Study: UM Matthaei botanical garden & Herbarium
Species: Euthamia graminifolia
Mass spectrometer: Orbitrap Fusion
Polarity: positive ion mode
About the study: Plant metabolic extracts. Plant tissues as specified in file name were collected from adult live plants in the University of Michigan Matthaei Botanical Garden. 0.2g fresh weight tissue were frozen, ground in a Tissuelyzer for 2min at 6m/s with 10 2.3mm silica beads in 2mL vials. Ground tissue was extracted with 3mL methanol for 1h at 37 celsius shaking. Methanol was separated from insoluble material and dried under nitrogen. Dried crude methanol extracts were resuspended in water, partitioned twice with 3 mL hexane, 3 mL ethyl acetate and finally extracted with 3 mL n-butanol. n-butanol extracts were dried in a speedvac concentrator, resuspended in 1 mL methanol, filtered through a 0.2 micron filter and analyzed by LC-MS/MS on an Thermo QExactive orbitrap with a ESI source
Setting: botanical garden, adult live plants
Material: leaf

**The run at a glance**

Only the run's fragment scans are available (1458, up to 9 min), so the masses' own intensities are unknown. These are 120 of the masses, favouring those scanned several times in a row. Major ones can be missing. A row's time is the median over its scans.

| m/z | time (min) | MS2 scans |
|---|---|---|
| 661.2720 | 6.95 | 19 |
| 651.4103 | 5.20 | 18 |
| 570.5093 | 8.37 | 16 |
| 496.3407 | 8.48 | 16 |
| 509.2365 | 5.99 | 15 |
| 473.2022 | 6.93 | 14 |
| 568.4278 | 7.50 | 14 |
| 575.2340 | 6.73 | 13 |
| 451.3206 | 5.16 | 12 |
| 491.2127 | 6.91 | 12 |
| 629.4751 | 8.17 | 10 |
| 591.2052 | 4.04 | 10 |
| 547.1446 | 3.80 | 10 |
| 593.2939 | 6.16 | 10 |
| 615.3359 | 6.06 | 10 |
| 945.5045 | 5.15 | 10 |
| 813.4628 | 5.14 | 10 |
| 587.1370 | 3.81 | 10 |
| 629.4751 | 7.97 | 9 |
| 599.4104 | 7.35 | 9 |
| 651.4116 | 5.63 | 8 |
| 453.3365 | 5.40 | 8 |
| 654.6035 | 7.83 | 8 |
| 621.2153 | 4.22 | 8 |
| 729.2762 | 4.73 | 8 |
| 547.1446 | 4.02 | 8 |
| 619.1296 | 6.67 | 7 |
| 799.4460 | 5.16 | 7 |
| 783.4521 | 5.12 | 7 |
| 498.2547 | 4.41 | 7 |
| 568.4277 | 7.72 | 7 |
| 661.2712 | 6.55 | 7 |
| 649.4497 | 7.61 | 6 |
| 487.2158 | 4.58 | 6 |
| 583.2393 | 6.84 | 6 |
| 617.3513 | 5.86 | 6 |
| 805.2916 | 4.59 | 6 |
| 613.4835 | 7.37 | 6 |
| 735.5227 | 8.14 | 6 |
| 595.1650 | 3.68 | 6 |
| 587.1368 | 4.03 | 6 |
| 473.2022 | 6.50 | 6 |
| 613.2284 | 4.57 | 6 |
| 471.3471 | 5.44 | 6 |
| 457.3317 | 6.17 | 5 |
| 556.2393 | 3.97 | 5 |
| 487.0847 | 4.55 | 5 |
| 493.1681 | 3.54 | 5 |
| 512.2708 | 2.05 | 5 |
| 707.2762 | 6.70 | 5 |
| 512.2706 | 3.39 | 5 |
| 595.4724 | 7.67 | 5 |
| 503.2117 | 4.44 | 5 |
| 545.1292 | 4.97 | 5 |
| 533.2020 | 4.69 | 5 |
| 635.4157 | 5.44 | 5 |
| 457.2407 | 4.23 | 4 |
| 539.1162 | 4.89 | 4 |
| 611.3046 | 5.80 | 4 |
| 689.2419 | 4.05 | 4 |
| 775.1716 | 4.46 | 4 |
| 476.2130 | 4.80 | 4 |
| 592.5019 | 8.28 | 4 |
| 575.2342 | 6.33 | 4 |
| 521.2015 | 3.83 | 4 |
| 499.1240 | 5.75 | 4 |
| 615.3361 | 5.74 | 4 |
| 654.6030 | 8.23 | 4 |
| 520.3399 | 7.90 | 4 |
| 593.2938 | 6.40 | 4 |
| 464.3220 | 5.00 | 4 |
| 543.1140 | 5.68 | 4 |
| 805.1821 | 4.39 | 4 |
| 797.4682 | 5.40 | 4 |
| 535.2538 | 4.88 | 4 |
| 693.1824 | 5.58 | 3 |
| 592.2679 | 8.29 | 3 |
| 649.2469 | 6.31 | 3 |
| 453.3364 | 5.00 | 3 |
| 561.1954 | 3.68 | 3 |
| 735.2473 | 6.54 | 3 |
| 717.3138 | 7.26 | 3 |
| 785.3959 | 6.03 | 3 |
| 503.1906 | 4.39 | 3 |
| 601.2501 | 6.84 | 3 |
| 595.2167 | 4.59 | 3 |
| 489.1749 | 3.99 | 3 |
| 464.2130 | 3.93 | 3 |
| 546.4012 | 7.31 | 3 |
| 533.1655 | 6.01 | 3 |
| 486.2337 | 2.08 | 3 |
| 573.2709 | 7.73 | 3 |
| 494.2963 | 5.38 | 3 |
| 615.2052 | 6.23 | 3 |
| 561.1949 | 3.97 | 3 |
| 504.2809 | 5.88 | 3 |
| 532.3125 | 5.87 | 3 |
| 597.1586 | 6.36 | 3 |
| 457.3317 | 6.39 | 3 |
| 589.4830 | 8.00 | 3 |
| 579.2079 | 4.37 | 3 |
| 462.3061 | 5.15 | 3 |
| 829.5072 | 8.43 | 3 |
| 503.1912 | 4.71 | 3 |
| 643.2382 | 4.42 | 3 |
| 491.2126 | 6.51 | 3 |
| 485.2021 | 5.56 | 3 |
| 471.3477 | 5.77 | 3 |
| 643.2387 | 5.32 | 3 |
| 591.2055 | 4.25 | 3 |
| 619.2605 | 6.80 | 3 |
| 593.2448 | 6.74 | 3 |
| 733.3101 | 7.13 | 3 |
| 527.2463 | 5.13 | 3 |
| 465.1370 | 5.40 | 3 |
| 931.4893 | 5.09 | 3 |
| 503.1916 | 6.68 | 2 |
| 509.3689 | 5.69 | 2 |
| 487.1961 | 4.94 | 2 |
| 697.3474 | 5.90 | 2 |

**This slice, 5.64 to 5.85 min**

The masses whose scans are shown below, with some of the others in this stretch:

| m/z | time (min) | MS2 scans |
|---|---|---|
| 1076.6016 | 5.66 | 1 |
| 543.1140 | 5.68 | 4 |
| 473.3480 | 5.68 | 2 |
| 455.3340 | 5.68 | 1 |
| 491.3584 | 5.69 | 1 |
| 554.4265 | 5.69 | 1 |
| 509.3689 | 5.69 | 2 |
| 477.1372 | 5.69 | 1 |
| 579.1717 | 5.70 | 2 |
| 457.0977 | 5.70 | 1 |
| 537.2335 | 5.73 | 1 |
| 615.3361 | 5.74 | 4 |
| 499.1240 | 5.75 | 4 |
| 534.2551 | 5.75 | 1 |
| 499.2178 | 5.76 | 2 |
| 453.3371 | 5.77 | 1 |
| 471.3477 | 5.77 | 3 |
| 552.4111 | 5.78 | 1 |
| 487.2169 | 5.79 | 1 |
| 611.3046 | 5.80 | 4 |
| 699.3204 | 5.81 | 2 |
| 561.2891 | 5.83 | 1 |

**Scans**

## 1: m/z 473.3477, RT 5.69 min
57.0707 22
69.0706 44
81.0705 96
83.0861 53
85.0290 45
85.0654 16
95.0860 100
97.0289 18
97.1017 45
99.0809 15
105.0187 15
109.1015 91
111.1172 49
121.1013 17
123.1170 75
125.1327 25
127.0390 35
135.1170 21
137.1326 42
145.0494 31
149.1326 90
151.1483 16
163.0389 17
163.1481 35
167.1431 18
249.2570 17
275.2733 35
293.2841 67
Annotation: Ion formula probably C26H49O7+. This ion alone may not settle the call.
Assigned peaks: 57.0707: C4H9+ | 69.0706: C5H9+ | 81.0705: C6H9+ | 83.0861: C6H11+ | 85.0290: C4H5O2+ | 85.0654: C5H9O+ | 95.0860: C7H11+ | 97.0289: C5H5O2+ | 97.1017: C7H13+ | 99.0809: C6H11O+ | 105.0187: C3H5O4+ | 109.1015: C8H13+ | 111.1172: C8H15+ | 121.1013: C9H13+ | 123.1170: C9H15+ | 125.1327: C9H17+ | 127.0390: C6H7O3+ | 135.1170: C10H15+ | 137.1326: C10H17+ | 145.0494: C6H9O4+ | 149.1326: C11H17+ | 151.1483: C11H19+ | 163.1481: C12H19+ | 167.1431: C11H19O+ | 249.2570: C18H33+ | 275.2733: C20H35+ (loss of C6H14O7) | 293.2841: C20H37O+ (loss of C6H12O6)

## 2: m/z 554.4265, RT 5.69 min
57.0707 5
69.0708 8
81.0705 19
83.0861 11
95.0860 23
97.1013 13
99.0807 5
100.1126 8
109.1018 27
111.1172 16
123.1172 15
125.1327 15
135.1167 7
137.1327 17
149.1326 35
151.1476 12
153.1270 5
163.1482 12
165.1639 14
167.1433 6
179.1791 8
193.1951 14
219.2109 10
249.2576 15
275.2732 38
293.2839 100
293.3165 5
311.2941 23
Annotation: Likely formula C28H56O9 ([M+NH4]+, ion C28H60NO9+).
Assigned peaks: 57.0707: C4H9+ | 69.0708: C5H9+ | 81.0705: C6H9+ | 83.0861: C6H11+ | 95.0860: C7H11+ | 97.1013: C7H13+ | 99.0807: C6H11O+ | 109.1018: C8H13+ | 111.1172: C8H15+ | 123.1172: C9H15+ | 125.1327: C9H17+ | 135.1167: C10H15+ | 137.1327: C10H17+ | 149.1326: C11H17+ | 151.1476: C11H19+ | 153.1270: C10H17O+ | 163.1482: C12H19+ | 165.1639: C12H21+ | 167.1433: C11H19O+ | 179.1791: C13H23+ | 193.1951: C14H25+ | 219.2109: C16H27+ | 249.2576: C18H33+ | 275.2732: C20H35+ | 293.2839: C20H37O+

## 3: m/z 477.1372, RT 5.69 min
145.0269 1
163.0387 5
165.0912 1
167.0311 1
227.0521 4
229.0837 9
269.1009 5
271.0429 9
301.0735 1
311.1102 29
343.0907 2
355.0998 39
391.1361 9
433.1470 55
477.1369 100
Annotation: Likely formula C21H26O11 ([M+Na]+, ion C21H26NaO11+).
Ranked candidates for C21H26O11 [M+Na]+: CC(=CCOC(=O)c1ccccc1)COC1OC(COC(=O)CC(=O)O)C(O)C(O)C1O (in silico): 15% | none of these: 85%
Assigned peaks: 227.0521: C8H12NaO6+ | 229.0837: C12H14NaO3+ | 271.0429: C9H12NaO8+ | 311.1102: C13H20NaO7+ (loss of C8H6O4) | 355.0998: C14H20NaO9+ (loss of C7H6O2) | 391.1361: C18H24NaO8+ (loss of C3H2O3) | 433.1470: C20H26NaO9+ (loss of CO2) | 477.1369: C21H26NaO11+ precursor

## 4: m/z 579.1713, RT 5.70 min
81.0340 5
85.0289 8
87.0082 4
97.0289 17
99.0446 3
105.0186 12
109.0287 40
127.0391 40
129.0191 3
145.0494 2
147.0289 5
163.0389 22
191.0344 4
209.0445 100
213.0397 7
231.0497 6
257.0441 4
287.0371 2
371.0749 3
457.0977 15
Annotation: Likely formula C27H30O14 ([M+H]+, ion C27H31O14+).
Assigned peaks: 81.0340: C5H5O+ | 85.0289: C4H5O2+ | 97.0289: C5H5O2+ | 105.0186: C3H5O4+ | 109.0287: C6H5O2+ | 127.0391: C6H7O3+ | 147.0289: C5H7O5+ | 191.0344: C10H7O4+ | 209.0445: C10H9O5+ | 213.0397: C9H9O6+ | 231.0497: C9H11O7+ | 257.0441: C14H9O5+ | 457.0977: C19H21O13+ (loss of C8H10O)

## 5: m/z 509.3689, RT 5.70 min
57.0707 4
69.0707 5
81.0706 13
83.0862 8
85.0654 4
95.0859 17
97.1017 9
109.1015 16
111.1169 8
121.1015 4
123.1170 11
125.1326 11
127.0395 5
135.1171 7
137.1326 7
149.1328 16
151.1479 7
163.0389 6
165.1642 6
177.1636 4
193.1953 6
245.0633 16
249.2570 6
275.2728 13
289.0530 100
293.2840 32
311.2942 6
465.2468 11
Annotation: Fragments with one fitting formula: 165.1642 C12H21+, 151.1479 C11H19+, 149.1328 C11H17+, 137.1326 C10H17+, 135.1171 C10H15+, 125.1326 C9H17+, 123.1170 C9H15+, 111.1169 C8H15+, 109.1015 C8H13+, 97.1017 C7H13+, 95.0859 C7H11+. No confident formula. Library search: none.

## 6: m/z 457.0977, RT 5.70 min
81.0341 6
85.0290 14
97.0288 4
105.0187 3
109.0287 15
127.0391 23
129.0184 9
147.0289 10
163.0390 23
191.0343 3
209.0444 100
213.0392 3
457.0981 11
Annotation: Composition C19H21O13+; not identified further.
Assigned peaks: 81.0341: C5H5O+ | 85.0290: C4H5O2+ | 109.0287: C6H5O2+ | 127.0391: C6H7O3+ | 129.0184: C5H5O4+ | 147.0289: C5H7O5+ | 209.0444: C10H9O5+ | 457.0981: C19H21O13+ precursor

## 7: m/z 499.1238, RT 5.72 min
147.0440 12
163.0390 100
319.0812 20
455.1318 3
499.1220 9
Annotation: Ion formula probably C23H24NaO11+.
Assigned peaks: 147.0440: C9H7O2+ | 319.0812: C16H15O7+ (loss of C7H9NaO4) | 499.1220: C23H24NaO11+ precursor

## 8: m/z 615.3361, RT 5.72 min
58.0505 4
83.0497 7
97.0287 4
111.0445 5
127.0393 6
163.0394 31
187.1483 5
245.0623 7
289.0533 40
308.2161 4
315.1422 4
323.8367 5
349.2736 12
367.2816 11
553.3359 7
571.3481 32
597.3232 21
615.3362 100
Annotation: Likely formula C29H52O12 ([M+Na]+, ion C29H52NaO12+).
Assigned peaks: 83.0497: C5H7O+ | 97.0287: C5H5O2+ | 111.0445: C6H7O2+ | 127.0393: C6H7O3+ | 187.1483: C14H19+ | 289.0533: C9H14NaO9+ | 315.1422: C13H24NaO7+ | 349.2736: C22H37O3+ | 367.2816: C20H40NaO4+ | 553.3359: C28H50NaO9+ (loss of CH2O3) | 597.3232: C29H50NaO11+ (loss of H2O) | 615.3362: C29H52NaO12+ precursor

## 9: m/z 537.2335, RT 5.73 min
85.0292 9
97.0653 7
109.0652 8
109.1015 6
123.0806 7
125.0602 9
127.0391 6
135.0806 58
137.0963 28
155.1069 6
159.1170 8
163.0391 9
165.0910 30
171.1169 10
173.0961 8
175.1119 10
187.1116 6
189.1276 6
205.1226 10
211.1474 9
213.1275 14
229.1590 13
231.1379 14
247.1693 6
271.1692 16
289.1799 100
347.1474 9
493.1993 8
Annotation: Ion formula probably C27H37O11+.
Assigned peaks: 85.0292: C4H5O2+ | 97.0653: C6H9O+ | 109.0652: C7H9O+ | 109.1015: C8H13+ | 123.0806: C8H11O+ | 125.0602: C7H9O2+ | 127.0391: C6H7O3+ | 135.0806: C9H11O+ | 137.0963: C9H13O+ | 155.1069: C9H15O2+ | 159.1170: C12H15+ | 165.0910: C10H13O2+ | 171.1169: C13H15+ | 173.0961: C12H13O+ | 175.1119: C12H15O+ | 187.1116: C13H15O+ | 189.1276: C13H17O+ | 205.1226: C13H17O2+ | 211.1474: C16H19+ | 213.1275: C15H17O+ | 229.1590: C16H21O+ | 231.1379: C15H19O2+ | 247.1693: C16H23O2+ | 271.1692: C18H23O2+ | 289.1799: C18H25O3+

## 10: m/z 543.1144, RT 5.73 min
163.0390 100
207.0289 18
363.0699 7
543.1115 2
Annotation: Likely formula C26H22O13 ([M+H]+, ion C26H23O13+).
Assigned peaks: 207.0289: C10H7O5+ | 543.1115: C26H23O13+ precursor

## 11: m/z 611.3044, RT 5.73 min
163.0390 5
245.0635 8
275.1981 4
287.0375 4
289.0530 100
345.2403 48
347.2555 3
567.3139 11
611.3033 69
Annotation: Likely formula C29H48O12 ([M+Na]+, ion C29H48NaO12+).
Assigned peaks: 245.0635: C8H14NaO7+ | 289.0530: C9H14NaO9+ | 345.2403: C20H34NaO3+ | 567.3139: C28H48NaO10+ (loss of CO2) | 611.3033: C29H48NaO12+ precursor

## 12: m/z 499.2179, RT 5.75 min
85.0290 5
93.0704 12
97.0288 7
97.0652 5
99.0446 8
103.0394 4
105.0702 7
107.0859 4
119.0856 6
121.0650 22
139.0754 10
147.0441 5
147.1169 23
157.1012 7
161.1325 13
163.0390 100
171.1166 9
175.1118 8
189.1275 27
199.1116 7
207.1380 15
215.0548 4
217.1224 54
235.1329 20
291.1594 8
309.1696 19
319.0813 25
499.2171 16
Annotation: Ion formula probably C24H35O11+. This scan alone may not settle the call.
Assigned peaks: 85.0290: C4H5O2+ | 93.0704: C7H9+ | 97.0288: C5H5O2+ | 97.0652: C6H9O+ | 99.0446: C5H7O2+ | 103.0394: C4H7O3+ | 105.0702: C8H9+ | 107.0859: C8H11+ | 119.0856: C9H11+ | 121.0650: C8H9O+ | 139.0754: C8H11O2+ | 147.0441: C9H7O2+ | 147.1169: C11H15+ | 157.1012: C12H13+ | 161.1325: C12H17+ | 171.1166: C13H15+ | 175.1118: C12H15O+ | 189.1275: C13H17O+ | 199.1116: C14H15O+ | 207.1380: C13H19O2+ | 215.0548: C9H11O6+ | 217.1224: C14H17O2+ | 235.1329: C14H19O3+ | 291.1594: C17H23O4+ | 309.1696: C17H25O5+ (loss of C7H10O6) | 499.2171: C24H35O11+ precursor

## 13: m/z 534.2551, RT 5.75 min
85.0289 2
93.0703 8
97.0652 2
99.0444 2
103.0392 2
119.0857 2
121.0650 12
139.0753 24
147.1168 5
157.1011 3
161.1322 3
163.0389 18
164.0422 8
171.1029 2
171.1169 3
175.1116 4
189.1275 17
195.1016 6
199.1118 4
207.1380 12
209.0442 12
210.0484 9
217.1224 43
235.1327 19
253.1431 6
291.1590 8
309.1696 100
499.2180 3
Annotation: Likely formula C24H36O12 ([M+NH4]+, ion C24H40NO12+).
Assigned peaks: 93.0703: C7H9+ | 121.0650: C8H9O+ | 139.0753: C8H11O2+ | 147.1168: C11H15+ | 175.1116: C12H15O+ | 189.1275: C13H17O+ | 195.1016: C11H15O3+ | 207.1380: C13H19O2+ | 209.0442: C10H9O5+ | 217.1224: C14H17O2+ | 235.1327: C14H19O3+ | 253.1431: C14H21O4+ | 291.1590: C17H23O4+ | 309.1696: C17H25O5+

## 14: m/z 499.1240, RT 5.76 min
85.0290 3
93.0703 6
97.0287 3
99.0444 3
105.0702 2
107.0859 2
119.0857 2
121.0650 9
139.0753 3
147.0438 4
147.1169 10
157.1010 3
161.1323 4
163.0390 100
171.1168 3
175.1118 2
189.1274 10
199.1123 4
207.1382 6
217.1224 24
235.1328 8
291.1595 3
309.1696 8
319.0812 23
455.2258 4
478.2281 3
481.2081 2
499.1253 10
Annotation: Composition C25H23O11+; not identified further.
Assigned peaks: 93.0703: C7H9+ | 121.0650: C8H9O+ | 147.1169: C11H15+ | 189.1274: C13H17O+ | 199.1123: C14H15O+ | 217.1224: C14H17O2+ | 319.0812: C16H15O7+ (loss of C9H8O4) | 499.1253: C25H23O11+ precursor

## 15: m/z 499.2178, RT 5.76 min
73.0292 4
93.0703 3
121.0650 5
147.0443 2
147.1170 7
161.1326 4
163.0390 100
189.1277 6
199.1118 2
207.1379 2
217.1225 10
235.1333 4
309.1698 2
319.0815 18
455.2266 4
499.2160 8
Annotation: Appears at about the same time as scan 13, and together they fit one molecule, C24H36O12, as [M+NH4]+ there and [M+H-H2O]+ here. That would make the ion C24H35O11+.
Assigned peaks: 121.0650: C8H9O+ | 147.1170: C11H15+ | 189.1277: C13H17O+ | 217.1225: C14H17O2+ | 455.2266: C23H35O9+ (loss of CO2) | 499.2160: C24H35O11+ precursor

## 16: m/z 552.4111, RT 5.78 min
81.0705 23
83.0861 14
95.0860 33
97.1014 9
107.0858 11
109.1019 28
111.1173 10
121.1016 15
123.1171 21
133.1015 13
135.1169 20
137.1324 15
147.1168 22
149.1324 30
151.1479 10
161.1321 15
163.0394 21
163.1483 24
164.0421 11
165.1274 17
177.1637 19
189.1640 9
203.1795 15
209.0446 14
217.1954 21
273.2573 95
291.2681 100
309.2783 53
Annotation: Candidate ion formulas, none certain: C28H58NO9+ 0.53. If right, neutral C28H54O9, [M+NH4]+. Assuming C28H58NO9+: peaks explained: 291.2681 C20H35O+, 273.2573 C20H33+, 217.1954 C16H25+, 209.0446 C10H9O5+, 203.1795 C15H23+, 189.1640 C14H21+, 177.1637 C13H21+, 165.1274 C11H17O+, 163.1483 C12H19+, 161.1321 C12H17+, 151.1479 C11H19+, 149.1324 C11H17+, 147.1168 C11H15+, 137.1324 C10H17+, 135.1169 C10H15+, 133.1015 C10H13+, 123.1171 C9H15+, 121.1016 C9H13+, 111.1173 C8H15+, 109.1019 C8H13+, 107.0858 C8H11+, 97.1014 C7H13+, 95.0860 C7H11+, 83.0861 C6H11+, 81.0705 C6H9+. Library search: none.

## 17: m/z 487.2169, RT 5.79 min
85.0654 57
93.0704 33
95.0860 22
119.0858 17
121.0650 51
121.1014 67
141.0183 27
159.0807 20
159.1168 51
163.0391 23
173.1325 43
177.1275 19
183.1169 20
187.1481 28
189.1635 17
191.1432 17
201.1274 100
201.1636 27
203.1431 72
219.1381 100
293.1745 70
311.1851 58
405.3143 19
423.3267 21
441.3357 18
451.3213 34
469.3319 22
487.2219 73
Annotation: Neutral losses: C6H8O6 to 311.1851. Candidate ion formulas, none certain: C23H35O11+ 0.90. If right, neutral C23H34O11, [M+H]+. Assuming C23H35O11+: fragments: 311.1851 C17H27O5+, 293.1745 C17H25O4+, 219.1381 C14H19O2+, 203.1431 C14H19O+, 201.1636 C15H21+, 201.1274 C14H17O+, 191.1432 C13H19O+, 189.1635 C14H21+, 187.1481 C14H19+, 183.1169 C14H15+, 177.1275 C12H17O+, 173.1325 C13H17+, 159.1168 C12H15+, 159.0807 C11H11O+, 141.0183 C6H5O4+, 121.1014 C9H13+, 121.0650 C8H9O+, 119.0858 C9H11+, 95.0860 C7H11+, 93.0704 C7H9+, 85.0654 C5H9O+. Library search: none.

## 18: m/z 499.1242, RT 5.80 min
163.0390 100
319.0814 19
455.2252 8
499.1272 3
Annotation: [M+H-H2O]+ of C25H24O12; a weak lead is Isochlorogenic acid A, O=C(C=Cc1ccc(O)c(O)c1)OC1CC(O)(C(=O)O)CC(OC(=O)C=Cc2ccc(O)c(O)c2)C1O or something close to it. This scan alone may not settle the call.
Ranked candidates: Isochlorogenic acid A, O=C(C=Cc1ccc(O)c(O)c1)OC1CC(O)(C(=O)O)CC(OC(=O)C=Cc2ccc(O)c(O)c2)C1O as [M+H-H2O]+: 30% | Cynarin, O=C(C=Cc1ccc(O)c(O)c1)OC1CC(OC(=O)C=Cc2ccc(O)c(O)c2)(C(=O)O)CC(O)C1O as [M+H-H2O]+: 8% | 3,4-Dicaffeoyl-1,5-quinolactone, O=C(C=Cc1ccc(O)c(O)c1)OC1CC2(O)CC(OC2=O)C1OC(=O)C=Cc1ccc(O)c(O)c1 as [M+H]+: 8% | 3,4-di-O-caffeoylquinic acid, O=C(C=Cc1ccc(O)c(O)c1)OC1CC(O)(C(=O)O)CC(O)C1OC(=O)C=Cc1ccc(O)c(O)c1 as [M+H-H2O]+: 7% | O=C(C=Cc1ccc(O)c(O)c1)OC1C=C(C(=O)O)CC(OC(=O)C=Cc2ccc(O)c(O)c2)C1O as [M+H]+: 5% | none of these: 42%
Assigned peaks: 319.0814: C16H15O7+ (loss of C9H8O4) | 499.1272: C25H23O11+ precursor

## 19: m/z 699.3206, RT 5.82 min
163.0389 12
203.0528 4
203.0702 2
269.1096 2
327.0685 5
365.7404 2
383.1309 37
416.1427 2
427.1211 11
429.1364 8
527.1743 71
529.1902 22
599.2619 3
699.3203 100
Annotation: Likely formula C32H52O15 ([M+Na]+, ion C32H52NaO15+).
Assigned peaks: 203.0528: C6H12NaO6+ | 327.0685: C12H16NaO9+ | 383.1309: C16H24NaO9+ | 427.1211: C17H24NaO11+ | 429.1364: C17H26NaO11+ | 527.1743: C22H32NaO13+ (loss of C10H20O2) | 529.1902: C22H34NaO13+ (loss of C10H18O2) | 699.3203: C32H52NaO15+ precursor

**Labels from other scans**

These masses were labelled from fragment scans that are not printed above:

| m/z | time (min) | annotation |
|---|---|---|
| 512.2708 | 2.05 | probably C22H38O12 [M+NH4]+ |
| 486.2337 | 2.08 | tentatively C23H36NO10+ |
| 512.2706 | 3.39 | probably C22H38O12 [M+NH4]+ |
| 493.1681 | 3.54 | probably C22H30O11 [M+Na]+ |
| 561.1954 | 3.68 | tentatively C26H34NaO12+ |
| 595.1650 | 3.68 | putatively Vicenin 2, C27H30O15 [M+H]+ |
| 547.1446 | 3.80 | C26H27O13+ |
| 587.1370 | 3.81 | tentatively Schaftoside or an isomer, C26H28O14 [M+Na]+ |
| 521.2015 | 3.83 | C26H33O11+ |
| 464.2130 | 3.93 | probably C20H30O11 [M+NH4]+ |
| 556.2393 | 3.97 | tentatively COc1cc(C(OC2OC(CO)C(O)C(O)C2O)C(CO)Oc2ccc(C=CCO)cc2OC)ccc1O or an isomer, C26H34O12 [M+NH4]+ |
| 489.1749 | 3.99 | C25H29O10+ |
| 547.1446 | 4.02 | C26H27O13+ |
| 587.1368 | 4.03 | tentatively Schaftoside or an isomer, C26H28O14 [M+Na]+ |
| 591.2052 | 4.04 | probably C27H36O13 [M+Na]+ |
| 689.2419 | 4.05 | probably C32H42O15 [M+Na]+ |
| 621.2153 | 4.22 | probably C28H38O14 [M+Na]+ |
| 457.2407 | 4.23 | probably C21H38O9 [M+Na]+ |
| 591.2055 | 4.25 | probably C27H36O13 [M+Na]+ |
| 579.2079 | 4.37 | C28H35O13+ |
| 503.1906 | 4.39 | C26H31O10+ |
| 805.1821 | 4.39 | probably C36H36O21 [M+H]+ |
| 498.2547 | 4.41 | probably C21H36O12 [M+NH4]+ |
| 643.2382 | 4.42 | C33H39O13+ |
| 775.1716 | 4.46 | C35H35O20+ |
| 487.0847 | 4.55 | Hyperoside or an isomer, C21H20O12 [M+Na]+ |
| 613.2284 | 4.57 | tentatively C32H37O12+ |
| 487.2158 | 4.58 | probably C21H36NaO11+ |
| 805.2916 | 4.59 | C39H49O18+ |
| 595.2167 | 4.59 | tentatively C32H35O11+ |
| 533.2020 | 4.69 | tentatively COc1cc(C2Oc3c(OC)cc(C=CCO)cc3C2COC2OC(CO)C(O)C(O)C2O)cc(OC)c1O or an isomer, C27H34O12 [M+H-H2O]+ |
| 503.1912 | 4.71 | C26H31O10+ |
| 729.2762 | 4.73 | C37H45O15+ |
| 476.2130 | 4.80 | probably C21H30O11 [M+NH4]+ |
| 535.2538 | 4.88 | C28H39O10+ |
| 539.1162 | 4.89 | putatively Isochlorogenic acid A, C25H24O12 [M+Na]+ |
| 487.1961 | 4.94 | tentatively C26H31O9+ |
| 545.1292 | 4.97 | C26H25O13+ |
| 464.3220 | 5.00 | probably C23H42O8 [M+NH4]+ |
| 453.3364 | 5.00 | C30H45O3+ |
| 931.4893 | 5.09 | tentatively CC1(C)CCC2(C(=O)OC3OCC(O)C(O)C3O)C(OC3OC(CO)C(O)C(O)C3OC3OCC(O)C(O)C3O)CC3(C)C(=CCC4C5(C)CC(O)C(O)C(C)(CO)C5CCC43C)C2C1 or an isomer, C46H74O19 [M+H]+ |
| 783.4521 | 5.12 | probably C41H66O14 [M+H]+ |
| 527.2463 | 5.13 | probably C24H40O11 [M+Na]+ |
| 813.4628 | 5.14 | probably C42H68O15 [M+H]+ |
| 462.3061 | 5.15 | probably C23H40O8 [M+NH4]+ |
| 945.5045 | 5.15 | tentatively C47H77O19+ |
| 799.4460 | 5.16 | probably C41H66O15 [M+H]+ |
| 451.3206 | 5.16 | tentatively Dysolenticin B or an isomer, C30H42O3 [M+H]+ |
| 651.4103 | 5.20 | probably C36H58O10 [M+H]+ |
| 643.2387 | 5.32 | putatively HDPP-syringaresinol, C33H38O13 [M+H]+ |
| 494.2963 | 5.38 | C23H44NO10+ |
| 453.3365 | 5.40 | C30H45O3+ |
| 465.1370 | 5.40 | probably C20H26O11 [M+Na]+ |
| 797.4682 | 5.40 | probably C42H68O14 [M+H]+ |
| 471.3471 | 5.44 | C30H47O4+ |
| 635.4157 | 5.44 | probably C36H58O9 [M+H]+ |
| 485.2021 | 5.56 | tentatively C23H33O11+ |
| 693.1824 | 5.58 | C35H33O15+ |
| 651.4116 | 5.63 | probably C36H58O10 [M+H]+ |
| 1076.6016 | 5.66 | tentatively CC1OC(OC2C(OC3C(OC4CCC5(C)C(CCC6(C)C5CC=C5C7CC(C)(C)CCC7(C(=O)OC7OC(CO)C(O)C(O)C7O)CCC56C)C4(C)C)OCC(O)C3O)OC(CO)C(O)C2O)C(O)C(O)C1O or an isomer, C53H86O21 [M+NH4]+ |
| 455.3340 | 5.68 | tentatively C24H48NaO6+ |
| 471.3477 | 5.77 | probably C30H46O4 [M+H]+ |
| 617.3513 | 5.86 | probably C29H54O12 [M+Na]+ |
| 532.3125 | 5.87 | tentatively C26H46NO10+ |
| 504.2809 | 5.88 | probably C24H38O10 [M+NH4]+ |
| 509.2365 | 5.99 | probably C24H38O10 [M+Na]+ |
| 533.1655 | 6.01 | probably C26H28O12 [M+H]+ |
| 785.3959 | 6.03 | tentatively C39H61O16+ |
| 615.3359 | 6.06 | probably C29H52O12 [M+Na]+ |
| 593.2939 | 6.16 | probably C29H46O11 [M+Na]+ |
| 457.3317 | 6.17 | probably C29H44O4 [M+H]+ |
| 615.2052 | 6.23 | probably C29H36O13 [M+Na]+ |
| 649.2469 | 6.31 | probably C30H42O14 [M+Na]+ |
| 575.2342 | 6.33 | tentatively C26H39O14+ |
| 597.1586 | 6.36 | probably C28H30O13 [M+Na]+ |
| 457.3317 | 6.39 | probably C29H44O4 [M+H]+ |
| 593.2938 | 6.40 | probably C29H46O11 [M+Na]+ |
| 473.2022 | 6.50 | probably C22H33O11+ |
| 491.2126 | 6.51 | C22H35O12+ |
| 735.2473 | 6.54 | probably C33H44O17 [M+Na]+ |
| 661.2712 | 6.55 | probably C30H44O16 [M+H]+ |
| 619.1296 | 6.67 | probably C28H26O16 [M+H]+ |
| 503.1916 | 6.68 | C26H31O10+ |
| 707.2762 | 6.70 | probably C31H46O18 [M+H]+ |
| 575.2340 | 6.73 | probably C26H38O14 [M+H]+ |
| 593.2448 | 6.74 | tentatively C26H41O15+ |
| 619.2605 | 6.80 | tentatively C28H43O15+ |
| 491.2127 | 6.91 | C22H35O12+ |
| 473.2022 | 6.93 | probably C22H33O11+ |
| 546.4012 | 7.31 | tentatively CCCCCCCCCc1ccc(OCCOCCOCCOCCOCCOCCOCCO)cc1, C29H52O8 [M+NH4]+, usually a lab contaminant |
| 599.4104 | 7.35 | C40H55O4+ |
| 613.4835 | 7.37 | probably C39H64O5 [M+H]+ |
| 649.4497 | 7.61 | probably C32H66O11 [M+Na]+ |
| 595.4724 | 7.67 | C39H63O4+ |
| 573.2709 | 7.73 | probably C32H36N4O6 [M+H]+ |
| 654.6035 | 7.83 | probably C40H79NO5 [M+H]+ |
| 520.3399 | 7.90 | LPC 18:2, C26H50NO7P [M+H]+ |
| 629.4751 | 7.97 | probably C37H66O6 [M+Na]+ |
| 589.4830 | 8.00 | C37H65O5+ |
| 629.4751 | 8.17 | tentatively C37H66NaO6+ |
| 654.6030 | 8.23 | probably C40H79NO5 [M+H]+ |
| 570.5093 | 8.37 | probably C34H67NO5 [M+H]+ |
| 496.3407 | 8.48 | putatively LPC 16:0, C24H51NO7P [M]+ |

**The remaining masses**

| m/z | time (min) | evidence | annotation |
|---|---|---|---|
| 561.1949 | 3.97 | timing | probably [M+Na]+ of the molecule that gives 556.2393 (C26H34O12) |
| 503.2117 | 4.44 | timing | probably [M+Na]+ of the molecule that gives 498.2547 (C21H36O12) |
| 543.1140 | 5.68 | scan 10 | probably C26H22O13 [M+H]+ |
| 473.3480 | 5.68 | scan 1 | tentatively C26H49O7+ |
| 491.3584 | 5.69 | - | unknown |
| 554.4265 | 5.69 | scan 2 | probably C28H56O9 [M+NH4]+ |
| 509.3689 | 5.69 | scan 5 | unknown |
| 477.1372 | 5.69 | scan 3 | probably C21H26O11 [M+Na]+ |
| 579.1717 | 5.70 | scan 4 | probably C27H30O14 [M+H]+ |
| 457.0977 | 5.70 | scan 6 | C19H21O13+ |
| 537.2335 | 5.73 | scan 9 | tentatively C27H37O11+ |
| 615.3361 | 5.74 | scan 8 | probably C29H52O12 [M+Na]+ |
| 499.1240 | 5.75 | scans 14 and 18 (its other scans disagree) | tentatively Isochlorogenic acid A or an isomer, C25H24O12 [M+H-H2O]+ |
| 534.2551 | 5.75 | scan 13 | probably C24H36O12 [M+NH4]+ |
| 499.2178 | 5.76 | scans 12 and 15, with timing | probably [M+H-H2O]+ of the molecule that gives 534.2551 (C24H36O12) |
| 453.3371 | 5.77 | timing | probably [M+H-H2O]+ of the molecule that gives 471.3477 (C30H46O4) |
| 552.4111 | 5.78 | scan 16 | unknown |
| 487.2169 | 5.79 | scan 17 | unknown |
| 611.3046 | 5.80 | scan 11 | probably C29H48O12 [M+Na]+ |
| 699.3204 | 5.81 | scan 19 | probably C32H52O15 [M+Na]+ |
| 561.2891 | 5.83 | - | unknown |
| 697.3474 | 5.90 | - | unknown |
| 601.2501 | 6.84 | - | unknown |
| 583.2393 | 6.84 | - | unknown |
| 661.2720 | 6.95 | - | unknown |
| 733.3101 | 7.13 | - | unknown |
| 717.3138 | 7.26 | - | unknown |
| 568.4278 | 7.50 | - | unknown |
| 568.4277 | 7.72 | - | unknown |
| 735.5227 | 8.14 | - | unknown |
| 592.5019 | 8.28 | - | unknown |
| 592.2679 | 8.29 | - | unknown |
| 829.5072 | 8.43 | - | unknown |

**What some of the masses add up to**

- At 3.97 min, 2 masses probably come from one molecule, tentatively COc1cc(C(OC2OC(CO)C(O)C(O)C2O)C(CO)Oc2ccc(C=CCO)cc2OC)ccc1O or an isomer (C26H34O12): 556.2393 [M+NH4]+ and 561.1949 [M+Na]+.
- At 4.41 min, 2 masses probably come from one molecule, C21H36O12: 498.2547 [M+NH4]+ and 503.2117 [M+Na]+.
- At 5.75 min, 2 masses probably come from one molecule, C24H36O12: 534.2551 [M+NH4]+ and 499.2178 [M+H-H2O]+.
- At 5.77 min, 2 masses probably come from one molecule, C30H46O4: 471.3477 [M+H]+ and 453.3371 [M+H-H2O]+.